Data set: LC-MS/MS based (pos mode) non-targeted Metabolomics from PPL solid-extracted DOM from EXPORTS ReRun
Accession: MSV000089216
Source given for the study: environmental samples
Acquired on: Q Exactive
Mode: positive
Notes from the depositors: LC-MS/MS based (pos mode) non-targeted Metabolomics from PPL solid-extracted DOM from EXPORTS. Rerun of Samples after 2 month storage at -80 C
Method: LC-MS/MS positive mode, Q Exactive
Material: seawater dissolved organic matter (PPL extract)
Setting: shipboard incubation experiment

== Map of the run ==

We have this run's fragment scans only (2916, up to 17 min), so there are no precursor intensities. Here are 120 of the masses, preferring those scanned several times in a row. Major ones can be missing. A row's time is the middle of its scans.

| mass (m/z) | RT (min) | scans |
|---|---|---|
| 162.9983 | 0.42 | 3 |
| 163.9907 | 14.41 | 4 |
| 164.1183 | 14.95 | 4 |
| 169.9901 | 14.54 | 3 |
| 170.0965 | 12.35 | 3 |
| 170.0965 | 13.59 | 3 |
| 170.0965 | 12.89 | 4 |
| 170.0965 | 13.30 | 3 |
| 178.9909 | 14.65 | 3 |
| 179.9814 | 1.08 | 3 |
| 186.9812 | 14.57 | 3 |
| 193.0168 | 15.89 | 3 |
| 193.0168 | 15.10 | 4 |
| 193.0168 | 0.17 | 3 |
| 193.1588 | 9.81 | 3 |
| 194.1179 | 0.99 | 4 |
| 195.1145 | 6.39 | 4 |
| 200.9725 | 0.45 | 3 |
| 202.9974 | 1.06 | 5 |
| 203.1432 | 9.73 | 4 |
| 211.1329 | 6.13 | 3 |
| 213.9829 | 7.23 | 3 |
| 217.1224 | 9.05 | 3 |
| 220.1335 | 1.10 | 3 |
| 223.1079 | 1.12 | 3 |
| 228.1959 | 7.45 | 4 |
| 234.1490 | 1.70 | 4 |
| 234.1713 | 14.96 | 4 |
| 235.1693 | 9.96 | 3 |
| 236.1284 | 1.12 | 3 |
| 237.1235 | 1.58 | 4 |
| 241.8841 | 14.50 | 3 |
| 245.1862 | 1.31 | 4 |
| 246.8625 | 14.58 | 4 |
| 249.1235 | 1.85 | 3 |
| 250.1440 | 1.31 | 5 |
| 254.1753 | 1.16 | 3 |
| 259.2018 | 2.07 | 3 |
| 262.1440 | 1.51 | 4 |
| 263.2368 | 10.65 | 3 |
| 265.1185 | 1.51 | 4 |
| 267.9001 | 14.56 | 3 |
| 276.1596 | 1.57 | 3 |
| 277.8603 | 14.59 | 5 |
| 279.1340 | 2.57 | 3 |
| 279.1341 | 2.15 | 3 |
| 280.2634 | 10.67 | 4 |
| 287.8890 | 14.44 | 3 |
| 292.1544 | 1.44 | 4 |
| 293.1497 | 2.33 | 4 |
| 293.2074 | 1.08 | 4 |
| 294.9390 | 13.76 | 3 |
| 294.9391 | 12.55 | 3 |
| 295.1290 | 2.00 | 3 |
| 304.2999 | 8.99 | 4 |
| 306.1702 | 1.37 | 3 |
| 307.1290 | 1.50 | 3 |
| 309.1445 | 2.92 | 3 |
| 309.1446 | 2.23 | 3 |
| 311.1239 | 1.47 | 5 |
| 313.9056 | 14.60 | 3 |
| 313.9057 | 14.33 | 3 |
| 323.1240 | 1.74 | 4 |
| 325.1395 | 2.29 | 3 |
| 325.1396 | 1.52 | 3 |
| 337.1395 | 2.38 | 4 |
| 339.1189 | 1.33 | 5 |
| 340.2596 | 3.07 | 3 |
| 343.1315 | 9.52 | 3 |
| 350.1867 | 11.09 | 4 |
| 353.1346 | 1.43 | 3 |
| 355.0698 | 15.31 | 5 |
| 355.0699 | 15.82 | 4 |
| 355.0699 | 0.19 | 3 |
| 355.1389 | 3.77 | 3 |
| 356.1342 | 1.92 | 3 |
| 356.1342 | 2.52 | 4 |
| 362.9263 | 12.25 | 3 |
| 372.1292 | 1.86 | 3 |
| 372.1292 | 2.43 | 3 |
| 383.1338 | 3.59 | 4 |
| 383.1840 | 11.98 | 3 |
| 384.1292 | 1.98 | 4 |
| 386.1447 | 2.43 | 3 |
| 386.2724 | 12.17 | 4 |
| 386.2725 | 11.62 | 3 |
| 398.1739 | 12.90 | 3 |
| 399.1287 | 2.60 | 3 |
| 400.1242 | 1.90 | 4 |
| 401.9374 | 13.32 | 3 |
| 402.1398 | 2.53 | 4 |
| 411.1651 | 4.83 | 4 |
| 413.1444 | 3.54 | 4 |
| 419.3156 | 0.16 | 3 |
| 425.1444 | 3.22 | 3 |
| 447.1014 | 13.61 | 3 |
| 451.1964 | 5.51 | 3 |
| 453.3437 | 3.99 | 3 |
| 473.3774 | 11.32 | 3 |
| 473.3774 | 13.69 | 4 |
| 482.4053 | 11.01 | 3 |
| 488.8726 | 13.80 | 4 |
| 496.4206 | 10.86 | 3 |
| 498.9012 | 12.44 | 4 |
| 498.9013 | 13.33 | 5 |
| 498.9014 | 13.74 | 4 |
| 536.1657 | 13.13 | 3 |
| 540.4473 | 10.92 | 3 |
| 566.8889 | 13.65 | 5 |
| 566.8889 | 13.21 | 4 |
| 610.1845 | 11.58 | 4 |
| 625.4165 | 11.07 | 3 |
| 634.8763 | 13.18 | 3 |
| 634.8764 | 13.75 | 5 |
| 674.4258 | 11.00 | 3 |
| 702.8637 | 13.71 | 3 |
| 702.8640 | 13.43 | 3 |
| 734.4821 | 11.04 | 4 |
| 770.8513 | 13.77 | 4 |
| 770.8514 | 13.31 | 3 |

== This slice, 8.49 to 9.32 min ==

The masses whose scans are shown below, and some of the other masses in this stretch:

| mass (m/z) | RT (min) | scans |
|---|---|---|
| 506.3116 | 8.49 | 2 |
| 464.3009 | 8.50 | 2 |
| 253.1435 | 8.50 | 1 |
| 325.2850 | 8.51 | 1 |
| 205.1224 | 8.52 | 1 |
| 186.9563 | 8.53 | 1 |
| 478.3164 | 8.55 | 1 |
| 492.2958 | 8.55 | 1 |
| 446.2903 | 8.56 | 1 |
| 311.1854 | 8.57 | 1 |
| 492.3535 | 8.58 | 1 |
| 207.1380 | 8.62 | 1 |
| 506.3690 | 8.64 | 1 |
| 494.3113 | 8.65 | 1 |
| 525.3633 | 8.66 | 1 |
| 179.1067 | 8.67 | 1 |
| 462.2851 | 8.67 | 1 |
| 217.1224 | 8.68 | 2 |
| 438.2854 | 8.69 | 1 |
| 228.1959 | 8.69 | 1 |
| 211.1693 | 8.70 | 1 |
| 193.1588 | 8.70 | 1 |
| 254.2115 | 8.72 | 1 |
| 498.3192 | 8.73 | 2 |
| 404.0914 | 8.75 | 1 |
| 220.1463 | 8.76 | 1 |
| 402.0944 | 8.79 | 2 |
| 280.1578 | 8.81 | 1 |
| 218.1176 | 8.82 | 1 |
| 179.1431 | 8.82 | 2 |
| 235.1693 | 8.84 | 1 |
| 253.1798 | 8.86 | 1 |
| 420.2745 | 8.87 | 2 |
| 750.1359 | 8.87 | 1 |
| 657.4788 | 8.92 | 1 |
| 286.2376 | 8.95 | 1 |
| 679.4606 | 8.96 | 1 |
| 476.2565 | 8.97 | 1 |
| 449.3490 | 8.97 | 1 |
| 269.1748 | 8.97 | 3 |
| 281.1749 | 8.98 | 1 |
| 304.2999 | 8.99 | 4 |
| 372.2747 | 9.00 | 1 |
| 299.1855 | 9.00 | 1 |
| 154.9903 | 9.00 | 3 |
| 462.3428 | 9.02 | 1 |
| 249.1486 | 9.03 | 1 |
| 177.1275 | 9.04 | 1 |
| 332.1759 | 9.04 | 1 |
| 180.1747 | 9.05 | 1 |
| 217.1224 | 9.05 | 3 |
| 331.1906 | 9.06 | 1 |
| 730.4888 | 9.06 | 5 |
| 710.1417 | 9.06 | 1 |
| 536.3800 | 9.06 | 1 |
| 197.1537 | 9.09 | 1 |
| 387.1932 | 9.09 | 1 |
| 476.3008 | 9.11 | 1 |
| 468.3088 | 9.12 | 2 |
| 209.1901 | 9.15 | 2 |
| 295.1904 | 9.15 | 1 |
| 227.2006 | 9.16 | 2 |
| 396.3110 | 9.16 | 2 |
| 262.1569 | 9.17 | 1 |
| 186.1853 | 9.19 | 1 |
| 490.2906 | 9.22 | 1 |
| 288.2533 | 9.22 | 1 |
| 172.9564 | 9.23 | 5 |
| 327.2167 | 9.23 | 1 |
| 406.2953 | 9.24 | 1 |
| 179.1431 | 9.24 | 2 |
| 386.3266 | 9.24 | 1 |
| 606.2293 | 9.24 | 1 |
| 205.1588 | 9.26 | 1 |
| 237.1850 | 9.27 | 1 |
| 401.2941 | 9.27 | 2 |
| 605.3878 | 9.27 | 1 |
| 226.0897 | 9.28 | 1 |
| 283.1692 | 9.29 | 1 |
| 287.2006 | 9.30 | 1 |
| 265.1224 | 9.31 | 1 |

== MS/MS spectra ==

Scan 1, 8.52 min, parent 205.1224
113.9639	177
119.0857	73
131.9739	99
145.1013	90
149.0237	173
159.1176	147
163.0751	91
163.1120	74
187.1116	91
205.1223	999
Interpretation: The ion is C13H17O2+.
Peak assignments:
- m/z 119.0857 C9H11+ (C4H6O2 lost)
- m/z 145.1013 C11H13+ (C2H4O2 lost)
- m/z 159.1176 C12H15+ (CH2O2 lost)
- m/z 163.0751 C10H11O2+ (C3H6 lost)
- m/z 163.1120 C11H15O+ (C2H2O lost)
- m/z 187.1116 C13H15O+ (H2O lost)
- m/z 205.1223 C13H17O2+ precursor

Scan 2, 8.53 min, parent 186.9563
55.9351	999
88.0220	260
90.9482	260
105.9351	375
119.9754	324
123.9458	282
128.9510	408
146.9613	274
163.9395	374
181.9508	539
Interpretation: Likely inorganic or metal-containing ion.

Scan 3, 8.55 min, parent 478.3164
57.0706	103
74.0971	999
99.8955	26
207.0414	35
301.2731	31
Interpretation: Best ion formula, uncertain: C27H44NO6+.
Peak assignments:
- m/z 57.0706 C4H9+
- m/z 74.0971 C4H12N+

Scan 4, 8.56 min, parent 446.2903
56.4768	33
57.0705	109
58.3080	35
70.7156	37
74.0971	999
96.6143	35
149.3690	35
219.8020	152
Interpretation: Best ion formula, uncertain: C26H40NO5+.
Peak assignments:
- m/z 57.0705 C4H9+
- m/z 74.0971 C4H12N+

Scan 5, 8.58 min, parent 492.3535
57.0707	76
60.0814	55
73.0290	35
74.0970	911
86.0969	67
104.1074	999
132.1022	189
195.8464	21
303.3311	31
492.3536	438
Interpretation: Tentative formulas, best first: C25H50NO8+, score 0.88. Low-mass fragments fit 132.1022 C6H14NO2+, 104.1074 C5H14NO+, 86.0969 C5H12N+, 74.0970 C4H12N+, 60.0814 C3H10N+. Possible markers: 104.1074 (choline).

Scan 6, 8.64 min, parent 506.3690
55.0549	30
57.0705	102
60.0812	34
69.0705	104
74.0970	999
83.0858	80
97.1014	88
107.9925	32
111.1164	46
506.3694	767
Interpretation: Tentative formulas, best first: C26H52NO8+, score 0.88. If C26H52NO8+: fragment formulas: 111.1164 C8H15+, 97.1014 C7H13+, 83.0858 C6H11+, 69.0705 C5H9+, 57.0705 C4H9+.

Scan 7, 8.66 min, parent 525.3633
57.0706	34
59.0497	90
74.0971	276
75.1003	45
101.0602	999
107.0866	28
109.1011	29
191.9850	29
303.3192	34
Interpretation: Low-mass fragments fit 101.0602 C5H9O2+, 74.0971 C4H12N+, 59.0497 C3H7O+.

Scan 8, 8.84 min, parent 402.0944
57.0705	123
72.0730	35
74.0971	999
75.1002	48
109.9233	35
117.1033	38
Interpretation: Tentative formulas, best first: C16H21NO9P+, score 0.16. Low-mass fragments fit 74.0971 C4H12N+, 57.0705 C4H9+.

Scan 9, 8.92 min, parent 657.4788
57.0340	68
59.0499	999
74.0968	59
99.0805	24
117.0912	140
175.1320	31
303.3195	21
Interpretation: Best structure, with high confidence: PPG (11), CC(O)COC(C)COC(C)COC(C)COC(C)COC(C)COC(C)COC(C)COC(C)COC(C)COC(C)CO (C33H68O12, [M+H]+). Likely class: Organooxygen compounds.
Peak assignments:
- m/z 57.0340 C3H5O+
- m/z 59.0499 C3H7O+
- m/z 117.0912 C6H13O2+
Chance of each structure for C33H68O12 [M+H]+:
- PPG (11), CC(O)COC(C)COC(C)COC(C)COC(C)COC(C)COC(C)COC(C)COC(C)COC(C)COC(C)CO: 0.96
- other: 0.04

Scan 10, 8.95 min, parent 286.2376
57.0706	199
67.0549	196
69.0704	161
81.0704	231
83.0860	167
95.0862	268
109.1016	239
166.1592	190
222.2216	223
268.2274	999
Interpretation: Tentatively Gly-C14:0, CCCCCCCCCCCCCC(=O)NCC(=O)O or a related isomer (C16H31NO3, [M+H]+).
Peak assignments:
- m/z 57.0706 C4H9+
- m/z 67.0549 C5H7+
- m/z 69.0704 C5H9+
- m/z 81.0704 C6H9+
- m/z 83.0860 C6H11+
- m/z 95.0862 C7H11+
- m/z 109.1016 C8H13+
- m/z 166.1592 C11H20N+
- m/z 222.2216 C15H28N+ (CH2O2 + H2O lost)
- m/z 268.2274 C16H30NO2+ (H2O lost)

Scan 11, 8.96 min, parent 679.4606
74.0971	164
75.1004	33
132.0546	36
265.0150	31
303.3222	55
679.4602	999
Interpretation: Elutes with scan 9, and the two masses fit one molecule, C33H68O12, as [M+H]+ there and [M+Na]+ here. The ion is then C33H68NaO12+.

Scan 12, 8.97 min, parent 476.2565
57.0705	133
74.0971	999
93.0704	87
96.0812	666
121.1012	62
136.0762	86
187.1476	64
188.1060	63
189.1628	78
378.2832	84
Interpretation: Low-mass fragments fit 136.0762 C8H10NO+, 121.1012 C9H13+, 96.0812 C6H10N+, 93.0704 C7H9+, 74.0971 C4H12N+.

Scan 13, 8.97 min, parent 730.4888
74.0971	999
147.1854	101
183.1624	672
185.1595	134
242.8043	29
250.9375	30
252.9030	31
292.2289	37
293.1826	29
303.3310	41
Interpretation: Tentative formulas, best first: C42H68NO9+, score 0.44. Low-mass fragments fit 74.0971 C4H12N+.

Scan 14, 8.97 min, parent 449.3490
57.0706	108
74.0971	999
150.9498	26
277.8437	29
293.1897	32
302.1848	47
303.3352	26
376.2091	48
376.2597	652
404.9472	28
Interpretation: Tentative formulas, best first: C25H45N4O3+, score 0.43. Low-mass fragments fit 74.0971 C4H12N+.

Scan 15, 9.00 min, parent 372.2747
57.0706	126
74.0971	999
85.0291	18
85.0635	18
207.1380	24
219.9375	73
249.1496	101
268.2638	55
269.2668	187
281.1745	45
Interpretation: Best ion formula, uncertain: C20H38NO5+.
Peak assignments:
- m/z 57.0706 C4H9+
- m/z 74.0971 C4H12N+
- m/z 268.2638 C17H34NO+

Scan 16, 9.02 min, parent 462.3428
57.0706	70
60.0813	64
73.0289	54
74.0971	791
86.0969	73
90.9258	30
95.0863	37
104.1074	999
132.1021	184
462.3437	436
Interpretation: Tentatively LDGCC 14:0, CCCCCCCCCCCCCC(=O)OCC(O)COC(OCC[N+](C)(C)C)C(=O)[O-] or a related isomer (C24H47NO7, [M+H]+).
Peak assignments:
- m/z 57.0706 C4H9+
- m/z 60.0813 C3H10N+
- m/z 73.0289 C3H5O2+
- m/z 74.0971 C4H12N+
- m/z 86.0969 C5H12N+
- m/z 104.1074 C5H14NO+
- m/z 132.1021 C6H14NO2+
- m/z 462.3437 C24H48NO7+ precursor
Chance of each structure for C24H47NO7 [M+H]+:
- LDGCC 14:0, CCCCCCCCCCCCCC(=O)OCC(O)COC(OCC[N+](C)(C)C)C(=O)[O-]: 0.25
- other: 0.75

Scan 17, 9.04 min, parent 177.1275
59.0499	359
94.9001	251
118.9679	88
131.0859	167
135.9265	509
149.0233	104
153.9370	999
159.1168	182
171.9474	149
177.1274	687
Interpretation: Ion C12H17O+, likely [M+H]+ of C12H16O; structure open. Much of the strong signal is not assigned to this ion.

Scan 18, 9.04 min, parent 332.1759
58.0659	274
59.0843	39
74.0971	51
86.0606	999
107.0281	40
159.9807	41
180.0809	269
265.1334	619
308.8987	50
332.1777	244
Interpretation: Low-mass fragments fit 86.0606 C4H8NO+, 74.0971 C4H12N+.

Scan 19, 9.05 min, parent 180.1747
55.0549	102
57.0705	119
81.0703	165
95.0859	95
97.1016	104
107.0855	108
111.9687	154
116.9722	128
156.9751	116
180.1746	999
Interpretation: Ion C12H22N+, likely [M+H]+ of C12H21N; structure open.
Peak assignments:
- m/z 55.0549 C4H7+
- m/z 57.0705 C4H9+
- m/z 81.0703 C6H9+ (C6H13N lost)
- m/z 95.0859 C7H11+ (C5H11N lost)
- m/z 97.1016 C7H13+ (C5H9N lost)
- m/z 107.0855 C8H11+ (C4H11N lost)
- m/z 180.1746 C12H22N+ precursor

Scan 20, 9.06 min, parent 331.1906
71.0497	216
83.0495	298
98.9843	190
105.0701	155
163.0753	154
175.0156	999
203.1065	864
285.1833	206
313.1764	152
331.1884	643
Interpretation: Low-mass fragments fit 105.0701 C8H9+, 83.0495 C5H7O+, 71.0497 C4H7O+.

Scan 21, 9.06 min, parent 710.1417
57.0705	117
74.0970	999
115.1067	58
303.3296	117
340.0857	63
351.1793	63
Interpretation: Low-mass fragments fit 74.0970 C4H12N+, 57.0705 C4H9+.

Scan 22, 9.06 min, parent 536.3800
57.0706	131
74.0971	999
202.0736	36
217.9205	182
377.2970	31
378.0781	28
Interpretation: Tentative formulas, best first: C27H54NO9+, score 0.21. Low-mass fragments fit 74.0971 C4H12N+.

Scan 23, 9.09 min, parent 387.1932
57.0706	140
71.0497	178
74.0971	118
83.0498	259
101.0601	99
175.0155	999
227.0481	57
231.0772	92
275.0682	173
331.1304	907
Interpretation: Best ion formula, uncertain: C21H27N2O5+.
Peak assignments:
- m/z 57.0706 C4H9+
- m/z 71.0497 C4H7O+
- m/z 74.0971 C4H12N+
- m/z 83.0498 C5H7O+
- m/z 101.0601 C5H9O2+
- m/z 231.0772 C12H11N2O3+
- m/z 331.1304 C17H19N2O5+ (C4H8 lost)

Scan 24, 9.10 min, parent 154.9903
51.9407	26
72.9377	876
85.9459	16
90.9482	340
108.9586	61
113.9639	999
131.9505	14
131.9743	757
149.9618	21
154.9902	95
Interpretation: Likely inorganic or metal-containing ion.

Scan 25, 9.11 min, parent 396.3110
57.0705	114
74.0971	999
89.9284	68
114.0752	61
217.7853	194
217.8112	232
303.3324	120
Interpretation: The ion is C23H42NO4+. A better scan would help confirm this.
Peak assignments:
- m/z 57.0705 C4H9+
- m/z 74.0971 C4H12N+

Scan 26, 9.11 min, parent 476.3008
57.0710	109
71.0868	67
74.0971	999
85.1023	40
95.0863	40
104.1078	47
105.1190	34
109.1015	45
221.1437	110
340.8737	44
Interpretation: Best ion formula, uncertain: C27H42NO6+. A better scan would help confirm this.
Peak assignments:
- m/z 57.0710 C4H9+
- m/z 109.1015 C8H13+

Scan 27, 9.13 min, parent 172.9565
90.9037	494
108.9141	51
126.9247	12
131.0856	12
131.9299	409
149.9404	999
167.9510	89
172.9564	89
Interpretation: Likely inorganic or metal-containing ion.

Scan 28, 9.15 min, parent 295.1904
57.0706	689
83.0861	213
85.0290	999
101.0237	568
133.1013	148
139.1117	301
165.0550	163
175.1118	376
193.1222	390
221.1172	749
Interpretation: Ion C17H27O4+, likely [M+H]+ of C17H26O4; structure open.
Peak assignments:
- m/z 57.0706 C4H9+
- m/z 83.0861 C6H11+
- m/z 85.0290 C4H5O2+
- m/z 101.0237 C4H5O3+
- m/z 133.1013 C10H13+
- m/z 139.1117 C9H15O+
- m/z 165.0550 C9H9O3+
- m/z 175.1118 C12H15O+
- m/z 193.1222 C12H17O2+
- m/z 221.1172 C13H17O3+ (C4H10O lost)

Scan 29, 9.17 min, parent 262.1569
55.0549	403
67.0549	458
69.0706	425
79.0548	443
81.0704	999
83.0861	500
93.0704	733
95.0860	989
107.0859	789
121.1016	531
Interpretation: Low-mass fragments fit 121.1016 C9H13+, 107.0859 C8H11+, 95.0860 C7H11+, 93.0704 C7H9+, 83.0861 C6H11+, 81.0704 C6H9+, 79.0548 C6H7+, 69.0706 C5H9+, 67.0549 C5H7+.

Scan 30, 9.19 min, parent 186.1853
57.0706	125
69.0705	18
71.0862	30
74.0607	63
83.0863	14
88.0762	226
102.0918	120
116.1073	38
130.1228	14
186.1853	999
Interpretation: [M+H]+ of C11H23NO; probably undecanamide, CCCCCCCCCCC(N)=O or a near isomer. Likely class: Fatty Acyls.
Peak assignments:
- m/z 57.0706 C4H9+
- m/z 69.0705 C5H9+
- m/z 71.0862 C5H11+
- m/z 74.0607 C3H8NO+
- m/z 83.0863 C6H11+
- m/z 88.0762 C4H10NO+ (C7H14 lost)
- m/z 102.0918 C5H12NO+ (C6H12 lost)
- m/z 116.1073 C6H14NO+ (C5H10 lost)
- m/z 130.1228 C7H16NO+ (C4H8 lost)
- m/z 186.1853 C11H24NO+ precursor

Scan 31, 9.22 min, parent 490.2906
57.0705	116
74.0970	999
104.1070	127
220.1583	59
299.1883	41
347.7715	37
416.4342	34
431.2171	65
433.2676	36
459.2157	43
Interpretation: A weak lead: LPC 14:0, C22H46NO7P, [M+Na]+.
Peak assignments:
- m/z 57.0705 C4H9+
- m/z 74.0970 C4H12N+
- m/z 104.1070 C5H14NO+
- m/z 431.2171 C19H37NaO7P+ (C3H9N lost)

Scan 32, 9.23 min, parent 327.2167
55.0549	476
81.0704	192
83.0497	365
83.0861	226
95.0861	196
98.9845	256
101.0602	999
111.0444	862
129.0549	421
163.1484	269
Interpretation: Best ion formula, uncertain: C18H31O5+. A better scan would help confirm this.
Peak assignments:
- m/z 55.0549 C4H7+
- m/z 81.0704 C6H9+
- m/z 83.0497 C5H7O+
- m/z 83.0861 C6H11+
- m/z 95.0861 C7H11+
- m/z 101.0602 C5H9O2+
- m/z 111.0444 C6H7O2+
- m/z 129.0549 C6H9O3+
- m/z 163.1484 C12H19+

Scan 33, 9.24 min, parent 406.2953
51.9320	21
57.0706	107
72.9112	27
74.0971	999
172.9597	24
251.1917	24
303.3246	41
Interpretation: Best ion formula, uncertain: C24H40NO4+. A better scan would help confirm this.
Peak assignments:
- m/z 57.0706 C4H9+
- m/z 74.0971 C4H12N+

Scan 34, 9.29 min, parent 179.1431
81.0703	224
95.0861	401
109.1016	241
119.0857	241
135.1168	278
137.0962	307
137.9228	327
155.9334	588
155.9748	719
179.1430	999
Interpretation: Ion C12H19O+, likely [M+H]+ of C12H18O; structure open.
Peak assignments:
- m/z 81.0703 C6H9+ (C6H10O lost)
- m/z 95.0861 C7H11+ (C5H8O lost)
- m/z 109.1016 C8H13+ (C4H6O lost)
- m/z 119.0857 C9H11+ (C3H8O lost)
- m/z 135.1168 C10H15+ (C2H4O lost)
- m/z 137.0962 C9H13O+ (C3H6 lost)
- m/z 179.1430 C12H19O+ precursor

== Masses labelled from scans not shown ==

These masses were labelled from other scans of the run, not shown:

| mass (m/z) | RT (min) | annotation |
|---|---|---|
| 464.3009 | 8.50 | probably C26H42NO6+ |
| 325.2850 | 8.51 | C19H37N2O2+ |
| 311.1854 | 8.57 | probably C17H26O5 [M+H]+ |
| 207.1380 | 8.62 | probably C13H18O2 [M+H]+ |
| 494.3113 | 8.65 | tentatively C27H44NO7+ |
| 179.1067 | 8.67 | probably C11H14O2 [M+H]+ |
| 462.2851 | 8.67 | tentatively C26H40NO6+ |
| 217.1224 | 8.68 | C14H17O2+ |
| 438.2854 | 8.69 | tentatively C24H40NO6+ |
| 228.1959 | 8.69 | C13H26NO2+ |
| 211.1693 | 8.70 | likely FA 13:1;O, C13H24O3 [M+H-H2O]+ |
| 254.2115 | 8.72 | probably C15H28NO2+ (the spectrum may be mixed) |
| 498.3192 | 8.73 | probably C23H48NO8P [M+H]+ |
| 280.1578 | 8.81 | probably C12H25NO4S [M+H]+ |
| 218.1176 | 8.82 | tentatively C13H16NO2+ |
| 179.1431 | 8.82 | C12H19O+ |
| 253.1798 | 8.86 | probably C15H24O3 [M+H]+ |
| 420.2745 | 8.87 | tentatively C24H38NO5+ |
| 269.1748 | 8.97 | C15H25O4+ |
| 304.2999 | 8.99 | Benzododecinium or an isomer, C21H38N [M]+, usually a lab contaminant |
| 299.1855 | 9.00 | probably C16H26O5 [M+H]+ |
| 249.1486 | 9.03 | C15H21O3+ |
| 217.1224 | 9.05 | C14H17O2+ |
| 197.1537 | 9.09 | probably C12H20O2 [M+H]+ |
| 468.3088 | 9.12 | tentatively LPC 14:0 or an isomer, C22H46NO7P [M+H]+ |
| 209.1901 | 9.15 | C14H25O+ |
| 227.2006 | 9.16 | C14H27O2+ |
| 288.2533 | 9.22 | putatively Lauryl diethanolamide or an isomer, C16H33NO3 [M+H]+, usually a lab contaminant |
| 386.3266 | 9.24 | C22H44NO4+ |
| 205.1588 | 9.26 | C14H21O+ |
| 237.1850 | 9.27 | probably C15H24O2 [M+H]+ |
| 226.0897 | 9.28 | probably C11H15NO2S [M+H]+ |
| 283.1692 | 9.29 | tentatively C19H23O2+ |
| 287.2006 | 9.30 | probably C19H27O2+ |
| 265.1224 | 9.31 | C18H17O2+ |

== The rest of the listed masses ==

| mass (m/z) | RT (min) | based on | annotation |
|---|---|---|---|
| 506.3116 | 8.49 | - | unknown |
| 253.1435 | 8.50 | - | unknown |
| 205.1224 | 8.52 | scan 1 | C13H17O2+ |
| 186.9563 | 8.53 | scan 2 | probably an inorganic or metal-containing ion |
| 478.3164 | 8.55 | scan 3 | tentatively C27H44NO6+ |
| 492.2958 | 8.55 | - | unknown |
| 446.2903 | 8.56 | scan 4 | tentatively C26H40NO5+ |
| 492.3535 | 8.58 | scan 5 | unknown |
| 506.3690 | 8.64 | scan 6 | unknown |
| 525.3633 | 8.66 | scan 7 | unknown |
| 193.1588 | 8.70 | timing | probably [M+H-2H2O]+ of the molecule that gives 211.1693 (likely FA 13:1;O) |
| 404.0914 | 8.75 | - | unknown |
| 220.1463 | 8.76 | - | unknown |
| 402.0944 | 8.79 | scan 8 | unknown |
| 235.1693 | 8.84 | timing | probably [M+H-H2O]+ of the molecule that gives 253.1798 (C15H24O3) |
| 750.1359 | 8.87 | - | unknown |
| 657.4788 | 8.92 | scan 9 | PPG (11), C33H68O12 [M+H]+, usually a lab contaminant |
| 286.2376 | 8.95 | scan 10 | tentatively Gly-C14:0 or an isomer, C16H31NO3 [M+H]+ |
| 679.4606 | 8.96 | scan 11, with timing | probably [M+Na]+ of the molecule that gives 657.4788 (PPG (11)), usually a lab contaminant |
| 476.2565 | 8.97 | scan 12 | unknown |
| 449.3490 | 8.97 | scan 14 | unknown |
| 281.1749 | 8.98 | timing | probably [M+H-H2O]+ of the molecule that gives 299.1855 (C16H26O5) |
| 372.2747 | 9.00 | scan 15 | tentatively C20H38NO5+ |
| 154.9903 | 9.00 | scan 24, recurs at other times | probably an inorganic or metal-containing ion (perhaps background, or a peak's tail) |
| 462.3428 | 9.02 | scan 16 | tentatively LDGCC 14:0 or an isomer, C24H47NO7 [M+H]+ |
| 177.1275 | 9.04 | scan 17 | probably C12H16O [M+H]+ (the spectrum may be mixed) |
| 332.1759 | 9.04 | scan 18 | unknown |
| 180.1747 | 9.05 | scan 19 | probably C12H21N [M+H]+ |
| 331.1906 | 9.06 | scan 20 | unknown |
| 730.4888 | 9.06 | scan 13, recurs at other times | unknown (perhaps background, or a peak's tail) |
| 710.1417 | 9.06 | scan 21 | unknown |
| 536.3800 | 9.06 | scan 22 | unknown |
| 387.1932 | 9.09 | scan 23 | tentatively C21H27N2O5+ |
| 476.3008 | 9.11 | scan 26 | tentatively C27H42NO6+ |
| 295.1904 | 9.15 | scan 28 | probably C17H26O4 [M+H]+ |
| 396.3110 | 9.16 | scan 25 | probably C23H42NO4+ |
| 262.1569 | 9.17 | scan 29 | unknown |
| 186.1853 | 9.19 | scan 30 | likely undecanamide or an isomer, C11H23NO [M+H]+ |
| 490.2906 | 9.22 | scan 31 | tentatively LPC 14:0, C22H46NO7P [M+Na]+ |
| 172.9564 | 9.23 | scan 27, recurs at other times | probably an inorganic or metal-containing ion (perhaps background, or a peak's tail) |
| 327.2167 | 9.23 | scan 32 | tentatively C18H31O5+ |
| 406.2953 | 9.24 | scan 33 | tentatively C24H40NO4+ |
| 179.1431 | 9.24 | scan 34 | probably C12H18O [M+H]+ |
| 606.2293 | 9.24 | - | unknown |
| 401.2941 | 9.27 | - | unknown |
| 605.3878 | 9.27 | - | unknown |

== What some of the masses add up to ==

- At 8.70 min, 2 masses probably come from one molecule, likely FA 13:1;O (C13H24O3): 211.1693 [M+H-H2O]+ and 193.1588 [M+H-2H2O]+.
- At 8.86 min, 2 masses probably come from one molecule, C15H24O3: 253.1798 [M+H]+ and 235.1693 [M+H-H2O]+.
- At 8.92 min, 2 masses probably come from one molecule, PPG (11) (C33H68O12), usually a lab contaminant: 657.4788 [M+H]+ and 679.4606 [M+Na]+.
- At 9.00 min, 2 masses probably come from one molecule, C16H26O5: 299.1855 [M+H]+ and 281.1749 [M+H-H2O]+.